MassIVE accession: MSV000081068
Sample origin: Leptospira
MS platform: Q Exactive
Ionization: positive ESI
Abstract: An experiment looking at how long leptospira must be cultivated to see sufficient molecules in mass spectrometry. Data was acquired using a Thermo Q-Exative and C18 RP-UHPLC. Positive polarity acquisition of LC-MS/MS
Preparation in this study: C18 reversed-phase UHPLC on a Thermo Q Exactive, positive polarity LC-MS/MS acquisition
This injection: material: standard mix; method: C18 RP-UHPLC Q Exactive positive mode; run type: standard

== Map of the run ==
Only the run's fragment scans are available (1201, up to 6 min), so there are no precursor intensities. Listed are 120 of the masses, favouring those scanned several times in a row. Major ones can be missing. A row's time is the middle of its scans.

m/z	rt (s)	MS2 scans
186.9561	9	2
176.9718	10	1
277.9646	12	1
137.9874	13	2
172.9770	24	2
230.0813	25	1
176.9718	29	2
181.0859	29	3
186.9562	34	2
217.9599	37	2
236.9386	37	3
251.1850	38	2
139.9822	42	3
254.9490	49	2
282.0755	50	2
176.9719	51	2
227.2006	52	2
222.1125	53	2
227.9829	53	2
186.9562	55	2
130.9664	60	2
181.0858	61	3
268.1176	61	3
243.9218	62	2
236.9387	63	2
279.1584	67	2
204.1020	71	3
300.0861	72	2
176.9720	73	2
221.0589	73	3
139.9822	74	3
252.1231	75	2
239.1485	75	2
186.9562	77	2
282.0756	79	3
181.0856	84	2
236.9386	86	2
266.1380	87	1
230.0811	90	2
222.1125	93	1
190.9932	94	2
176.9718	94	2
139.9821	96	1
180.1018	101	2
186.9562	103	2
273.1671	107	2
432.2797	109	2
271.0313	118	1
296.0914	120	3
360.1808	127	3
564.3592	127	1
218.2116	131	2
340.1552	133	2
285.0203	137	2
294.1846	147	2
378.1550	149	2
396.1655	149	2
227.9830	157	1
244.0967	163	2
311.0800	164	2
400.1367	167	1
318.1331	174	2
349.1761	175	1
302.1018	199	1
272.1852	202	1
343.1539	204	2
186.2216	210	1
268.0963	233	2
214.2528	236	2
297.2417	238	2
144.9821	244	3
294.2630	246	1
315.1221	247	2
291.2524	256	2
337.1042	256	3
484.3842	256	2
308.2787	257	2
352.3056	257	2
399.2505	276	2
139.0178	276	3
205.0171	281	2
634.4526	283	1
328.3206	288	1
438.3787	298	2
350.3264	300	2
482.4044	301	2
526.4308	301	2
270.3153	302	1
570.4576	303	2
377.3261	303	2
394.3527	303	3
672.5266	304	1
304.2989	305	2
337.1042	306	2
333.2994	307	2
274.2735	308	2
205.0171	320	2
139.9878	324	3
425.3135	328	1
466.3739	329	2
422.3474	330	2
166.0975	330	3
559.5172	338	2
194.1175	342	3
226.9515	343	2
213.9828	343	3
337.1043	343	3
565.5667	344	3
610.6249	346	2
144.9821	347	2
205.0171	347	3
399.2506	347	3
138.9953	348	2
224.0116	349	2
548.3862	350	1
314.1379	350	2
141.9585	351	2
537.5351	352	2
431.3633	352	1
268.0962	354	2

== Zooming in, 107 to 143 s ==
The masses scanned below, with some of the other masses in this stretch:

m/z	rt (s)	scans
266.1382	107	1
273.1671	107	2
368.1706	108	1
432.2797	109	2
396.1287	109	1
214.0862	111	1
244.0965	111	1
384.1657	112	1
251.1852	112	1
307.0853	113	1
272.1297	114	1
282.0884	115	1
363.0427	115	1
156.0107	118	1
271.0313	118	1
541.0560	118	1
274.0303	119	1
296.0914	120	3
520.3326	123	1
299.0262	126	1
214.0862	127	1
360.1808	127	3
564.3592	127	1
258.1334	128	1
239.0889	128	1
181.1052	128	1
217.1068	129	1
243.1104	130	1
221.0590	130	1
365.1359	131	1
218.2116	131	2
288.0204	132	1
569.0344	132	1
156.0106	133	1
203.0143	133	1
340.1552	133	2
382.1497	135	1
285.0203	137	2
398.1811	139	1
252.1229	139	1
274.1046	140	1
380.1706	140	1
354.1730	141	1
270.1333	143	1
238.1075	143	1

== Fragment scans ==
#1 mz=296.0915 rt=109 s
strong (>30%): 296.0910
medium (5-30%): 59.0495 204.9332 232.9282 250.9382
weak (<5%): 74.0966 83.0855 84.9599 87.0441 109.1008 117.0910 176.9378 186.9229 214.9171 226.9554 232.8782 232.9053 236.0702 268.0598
Reads as inorganic or metal-containing ion. (p = 0.80)

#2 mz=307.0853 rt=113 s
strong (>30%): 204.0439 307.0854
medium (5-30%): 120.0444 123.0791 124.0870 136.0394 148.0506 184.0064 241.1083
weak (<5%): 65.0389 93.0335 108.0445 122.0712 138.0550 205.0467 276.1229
Likely Cc1cc(C)nc(NS(=O)(=O)c2ccc(NC=O)cc2)n1 (C13H14N4O3S, [M+H]+). (p = 0.73). Class: Benzene and substituted derivatives.
Structure candidates for C13H14N4O3S [M+H]+, most likely first:
0.73 Cc1cc(C)nc(NS(=O)(=O)c2ccc(NC=O)cc2)n1
0.27 not listed
Peaks:
307.0854 C13H15N4O3S+ (precursor)
241.1083 C13H13N4O+ (loss of H2O2S)
204.0439 C6H10N3O3S+ (loss of C7H5N)
184.0064 C7H6NO3S+ from *S(=O)(=O)c1ccc(NC=O)cc1
148.0506 C7H6N3O+ (loss of C6H9NO2S)
138.0550 C7H8NO2+ (loss of C6H7N3OS)
136.0394 C7H6NO2+ (loss of C6H9N3OS)
124.0870 C6H10N3+ from *Nc1nc(C)cc(C)n1
123.0791 C6H9N3+•
122.0712 C6H8N3+ from *Nc1nc(C)cc(C)n1
120.0444 C7H6NO+ from *c1ccc(NC=O)cc1
108.0445 C6H6NO+ (loss of C7H9N3O2S)
93.0335 C6H5O+
65.0389 C5H5+

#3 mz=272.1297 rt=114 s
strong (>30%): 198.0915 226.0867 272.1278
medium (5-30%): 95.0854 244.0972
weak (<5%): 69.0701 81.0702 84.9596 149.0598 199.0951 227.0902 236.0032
Small ions: 95.0854 C7H11+, 81.0702 C6H9+, 69.0701 C5H9+.

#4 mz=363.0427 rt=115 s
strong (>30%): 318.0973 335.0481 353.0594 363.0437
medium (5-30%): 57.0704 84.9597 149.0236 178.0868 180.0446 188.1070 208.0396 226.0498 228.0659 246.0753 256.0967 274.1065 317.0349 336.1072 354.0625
Reads as metal adduct ion. (p = 0.62)

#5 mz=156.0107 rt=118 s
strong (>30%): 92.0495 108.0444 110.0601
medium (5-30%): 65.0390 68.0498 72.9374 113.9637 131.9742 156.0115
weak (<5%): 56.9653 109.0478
[M+H-H2O]+ of C6H7NO3S: Sulfanilic acid, Nc1ccc(S(=O)(=O)O)cc1. (p = 0.97). Class: Benzene and substituted derivatives.
Structure candidates for C6H7NO3S [M+H-H2O]+, most likely first:
0.97 Sulfanilic acid, Nc1ccc(S(=O)(=O)O)cc1
0.03 not listed
Peaks:
156.0115 C6H6NO2S+ (precursor)
113.9637 C3NO2S+ (loss of C3H6)
108.0444 C6H6NO+ (loss of OS)
92.0495 C6H6N+ from *c1ccc(N)cc1
68.0498 C4H6N+ (loss of C2O2S)
65.0390 C5H5+ (loss of CHNO2S)

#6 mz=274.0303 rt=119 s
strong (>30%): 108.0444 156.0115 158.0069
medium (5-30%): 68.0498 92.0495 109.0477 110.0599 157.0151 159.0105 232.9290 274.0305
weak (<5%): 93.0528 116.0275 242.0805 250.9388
Small ions: 92.0495 C6H6N+, 68.0498 C4H6N+.

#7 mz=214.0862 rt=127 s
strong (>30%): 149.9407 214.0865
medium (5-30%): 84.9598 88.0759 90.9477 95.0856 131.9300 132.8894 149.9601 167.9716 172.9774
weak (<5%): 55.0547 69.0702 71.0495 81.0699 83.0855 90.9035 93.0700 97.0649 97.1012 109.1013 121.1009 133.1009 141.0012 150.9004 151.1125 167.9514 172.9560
Small ions: 93.0700 C7H9+, 88.0759 C4H10NO+, 81.0699 C6H9+, 71.0495 C4H7O+.

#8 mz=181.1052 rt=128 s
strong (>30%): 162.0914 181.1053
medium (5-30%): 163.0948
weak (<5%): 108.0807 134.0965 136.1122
Unknown.

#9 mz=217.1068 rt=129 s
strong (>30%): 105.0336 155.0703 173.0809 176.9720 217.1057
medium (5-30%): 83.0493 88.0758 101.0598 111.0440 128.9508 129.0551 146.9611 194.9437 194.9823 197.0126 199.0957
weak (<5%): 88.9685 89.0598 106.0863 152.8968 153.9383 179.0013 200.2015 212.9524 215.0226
Best ion formula, uncertain: C10H17O5+. This spectrum alone may not be enough to confirm it.

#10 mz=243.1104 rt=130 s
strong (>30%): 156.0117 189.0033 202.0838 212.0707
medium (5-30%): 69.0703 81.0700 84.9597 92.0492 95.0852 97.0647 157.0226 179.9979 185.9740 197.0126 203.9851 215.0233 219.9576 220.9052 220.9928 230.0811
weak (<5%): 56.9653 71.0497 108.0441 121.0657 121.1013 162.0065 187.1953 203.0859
Small ions: 95.0852 C7H11+, 92.0492 C6H6N+, 81.0700 C6H9+, 69.0703 C5H9+.

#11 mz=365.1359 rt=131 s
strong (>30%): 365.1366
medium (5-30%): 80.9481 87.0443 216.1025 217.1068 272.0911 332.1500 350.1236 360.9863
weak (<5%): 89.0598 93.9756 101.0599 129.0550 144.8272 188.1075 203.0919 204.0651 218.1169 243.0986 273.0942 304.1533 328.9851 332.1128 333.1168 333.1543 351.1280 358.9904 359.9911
Best ion formula, uncertain: C20H22NaO5+. This ion alone may not settle the call.

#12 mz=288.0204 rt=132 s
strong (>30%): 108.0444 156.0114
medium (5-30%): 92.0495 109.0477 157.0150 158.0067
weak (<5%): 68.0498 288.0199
[M+H]+ of C10H10ClN3O3S; best candidate, uncertain: Cc1onc(NS(=O)(=O)c2ccc(N)cc2)c1Cl. (p = 0.67).
Structure candidates for C10H10ClN3O3S [M+H]+, most likely first:
0.67 Cc1onc(NS(=O)(=O)c2ccc(N)cc2)c1Cl
0.33 not listed
Peaks:
288.0199 C10H11ClN3O3S+ (precursor)
156.0114 C6H6NO2S+ (loss of C4H5ClN2O)
108.0444 C6H6NO+ (loss of C4H5ClN2O2S)
92.0495 C6H6N+ (loss of C4H5ClN2O3S)
68.0498 C4H6N+

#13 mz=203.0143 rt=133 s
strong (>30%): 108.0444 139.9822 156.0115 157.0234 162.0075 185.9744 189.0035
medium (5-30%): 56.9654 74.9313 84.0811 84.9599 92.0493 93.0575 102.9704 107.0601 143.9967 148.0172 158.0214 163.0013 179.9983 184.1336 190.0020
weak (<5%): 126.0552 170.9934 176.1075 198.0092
Not annotated.

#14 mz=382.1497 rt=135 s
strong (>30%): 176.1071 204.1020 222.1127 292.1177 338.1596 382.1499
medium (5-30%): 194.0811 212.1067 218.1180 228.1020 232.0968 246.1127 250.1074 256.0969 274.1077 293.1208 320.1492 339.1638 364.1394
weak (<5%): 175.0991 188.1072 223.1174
Ion C18H24NO8+, likely [M+H]+ of C18H23NO8; structure open. (p = 0.87).
Peaks:
382.1499 C18H24NO8+ (precursor)
364.1394 C18H22NO7+ (loss of H2O)
338.1596 C17H24NO6+ (loss of CO2)
320.1492 C17H22NO5+ (loss of CH2O3)
292.1177 C15H18NO5+ (loss of C3H6O3)
274.1077 C15H16NO4+ (loss of C3H8O4)
256.0969 C15H14NO3+
250.1074 C13H16NO4+ (loss of C5H8O4)
246.1127 C14H16NO3+ (loss of C4H8O5)
232.0968 C13H14NO3+ (loss of C5H10O5)
228.1020 C14H14NO2+ (loss of C4H10O6)
222.1127 C12H16NO3+ (loss of C6H8O5)
218.1180 C13H16NO2+ (loss of C5H8O6)
212.1067 C14H14NO+ (loss of C4H10O7)
204.1020 C12H14NO2+ (loss of C6H10O6)
194.0811 C10H12NO3+ (loss of C8H12O5)
188.1072 C12H14NO+ (loss of C6H10O7)
176.1071 C11H14NO+

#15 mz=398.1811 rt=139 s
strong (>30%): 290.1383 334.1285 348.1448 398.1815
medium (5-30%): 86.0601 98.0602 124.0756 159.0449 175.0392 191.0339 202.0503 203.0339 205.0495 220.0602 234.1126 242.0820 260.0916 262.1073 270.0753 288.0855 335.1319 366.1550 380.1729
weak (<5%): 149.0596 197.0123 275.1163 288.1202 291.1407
Best ion formula, uncertain: C19H28NO8+. This ion alone may not settle the call. (p = 0.82).
Peaks:
398.1815 C19H28NO8+ (precursor)
366.1550 C18H24NO7+ (loss of CH4O)
348.1448 C18H22NO6+
334.1285 C17H20NO6+
290.1383 C16H20NO4+ (loss of C3H8O4)
288.0855 C12H16O8+•
262.1073 C14H16NO4+ (loss of C5H12O4)
234.1126 C13H16NO3+ (loss of C6H12O5)
220.0602 C11H10NO4+ (loss of C8H18O4)
205.0495 C11H9O4+ (loss of C8H19NO4)
203.0339 C11H7O4+
202.0503 C11H8NO3+
191.0339 C10H7O4+
175.0392 C10H7O3+
159.0449 C10H7O2+
149.0596 C9H9O2+
124.0756 C7H10NO+
98.0602 C5H8NO+
86.0601 C4H8NO+

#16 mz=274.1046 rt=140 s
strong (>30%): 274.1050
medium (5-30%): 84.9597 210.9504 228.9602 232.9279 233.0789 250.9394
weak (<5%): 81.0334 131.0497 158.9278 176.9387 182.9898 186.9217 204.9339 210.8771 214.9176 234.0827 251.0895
The ion is C13H17NNaO4+. This ion alone may not settle the call.

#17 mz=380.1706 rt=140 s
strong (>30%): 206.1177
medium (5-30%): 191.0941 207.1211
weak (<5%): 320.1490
Ion C19H26NO7+, likely [M+H]+ of C19H25NO7; structure open. (p = 0.77).
Peaks:
320.1490 C17H22NO5+ (loss of C2H4O2)
206.1177 C12H16NO2+ (loss of C7H10O5)
191.0941 C11H13NO2+•

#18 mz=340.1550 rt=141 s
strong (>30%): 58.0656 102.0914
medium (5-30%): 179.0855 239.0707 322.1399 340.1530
Tentative formulas, best first: C20H22NO4+ 0.52. Assuming C20H22NO4+: peaks explained: 239.0707 C15H11O3+, 179.0855 C14H11+, 102.0914 C5H12NO+, 58.0656 C3H8N+.

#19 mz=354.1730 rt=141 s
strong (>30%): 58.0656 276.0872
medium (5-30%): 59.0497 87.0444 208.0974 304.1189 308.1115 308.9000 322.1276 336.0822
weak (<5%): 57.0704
Small ions: 87.0444 C4H7O2+, 59.0497 C3H7O+, 58.0656 C3H8N+.

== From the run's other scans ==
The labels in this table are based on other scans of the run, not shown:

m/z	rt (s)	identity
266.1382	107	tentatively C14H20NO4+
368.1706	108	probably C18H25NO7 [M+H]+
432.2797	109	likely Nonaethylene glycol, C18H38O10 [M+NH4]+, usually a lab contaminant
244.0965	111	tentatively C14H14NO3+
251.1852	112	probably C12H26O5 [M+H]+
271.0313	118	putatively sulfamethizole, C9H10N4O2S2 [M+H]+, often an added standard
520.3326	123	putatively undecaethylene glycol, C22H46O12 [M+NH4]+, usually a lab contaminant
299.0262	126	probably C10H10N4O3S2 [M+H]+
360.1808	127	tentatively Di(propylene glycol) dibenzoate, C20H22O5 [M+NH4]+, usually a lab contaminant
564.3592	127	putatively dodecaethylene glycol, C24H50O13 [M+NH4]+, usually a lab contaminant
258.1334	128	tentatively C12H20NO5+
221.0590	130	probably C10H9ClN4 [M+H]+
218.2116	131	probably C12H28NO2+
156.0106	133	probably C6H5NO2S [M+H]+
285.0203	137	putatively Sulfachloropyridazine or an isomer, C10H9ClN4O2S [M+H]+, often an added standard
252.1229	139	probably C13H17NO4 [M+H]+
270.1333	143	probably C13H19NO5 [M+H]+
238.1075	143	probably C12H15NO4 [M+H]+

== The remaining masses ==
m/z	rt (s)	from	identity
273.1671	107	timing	probably [M+Na]+ of the molecule that gives 251.1852 (C12H26O5)
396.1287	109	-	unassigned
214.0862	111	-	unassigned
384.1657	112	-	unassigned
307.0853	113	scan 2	likely Cc1cc(C)nc(NS(=O)(=O)c2ccc(NC=O)cc2)n1, C13H14N4O3S [M+H]+
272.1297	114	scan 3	unassigned
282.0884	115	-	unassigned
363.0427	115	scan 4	probably a metal adduct ion
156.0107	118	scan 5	Sulfanilic acid, C6H7NO3S [M+H-H2O]+, usually a lab contaminant
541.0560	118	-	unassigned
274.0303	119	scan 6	unassigned
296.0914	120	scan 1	probably an inorganic or metal-containing ion
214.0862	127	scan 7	unassigned
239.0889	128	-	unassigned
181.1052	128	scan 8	unassigned
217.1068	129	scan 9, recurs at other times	tentatively C10H17O5+ (perhaps background, or a peak's tail)
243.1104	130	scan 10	unassigned
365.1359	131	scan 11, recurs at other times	tentatively C20H22NaO5+ (perhaps background, or a peak's tail)
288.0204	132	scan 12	tentatively Cc1onc(NS(=O)(=O)c2ccc(N)cc2)c1Cl, C10H10ClN3O3S [M+H]+, often an added standard
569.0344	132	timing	probably [2M+H]+ of the molecule that gives 285.0203 (putatively Sulfachloropyridazine or an isomer), often an added standard
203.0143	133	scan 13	unassigned
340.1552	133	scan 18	unassigned
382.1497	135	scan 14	probably C18H23NO8 [M+H]+
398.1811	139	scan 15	tentatively C19H28NO8+
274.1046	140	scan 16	probably C13H17NNaO4+
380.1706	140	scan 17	probably C19H25NO7 [M+H]+
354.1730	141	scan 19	unassigned

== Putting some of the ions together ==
- At 112 s, 2 masses probably come from one molecule, C12H26O5: 251.1852 [M+H]+ and 273.1671 [M+Na]+.
- At 137 s, 2 masses probably come from one molecule, putatively Sulfachloropyridazine or an isomer (C10H9ClN4O2S), often an added standard: 285.0203 [M+H]+ and 569.0344 [2M+H]+.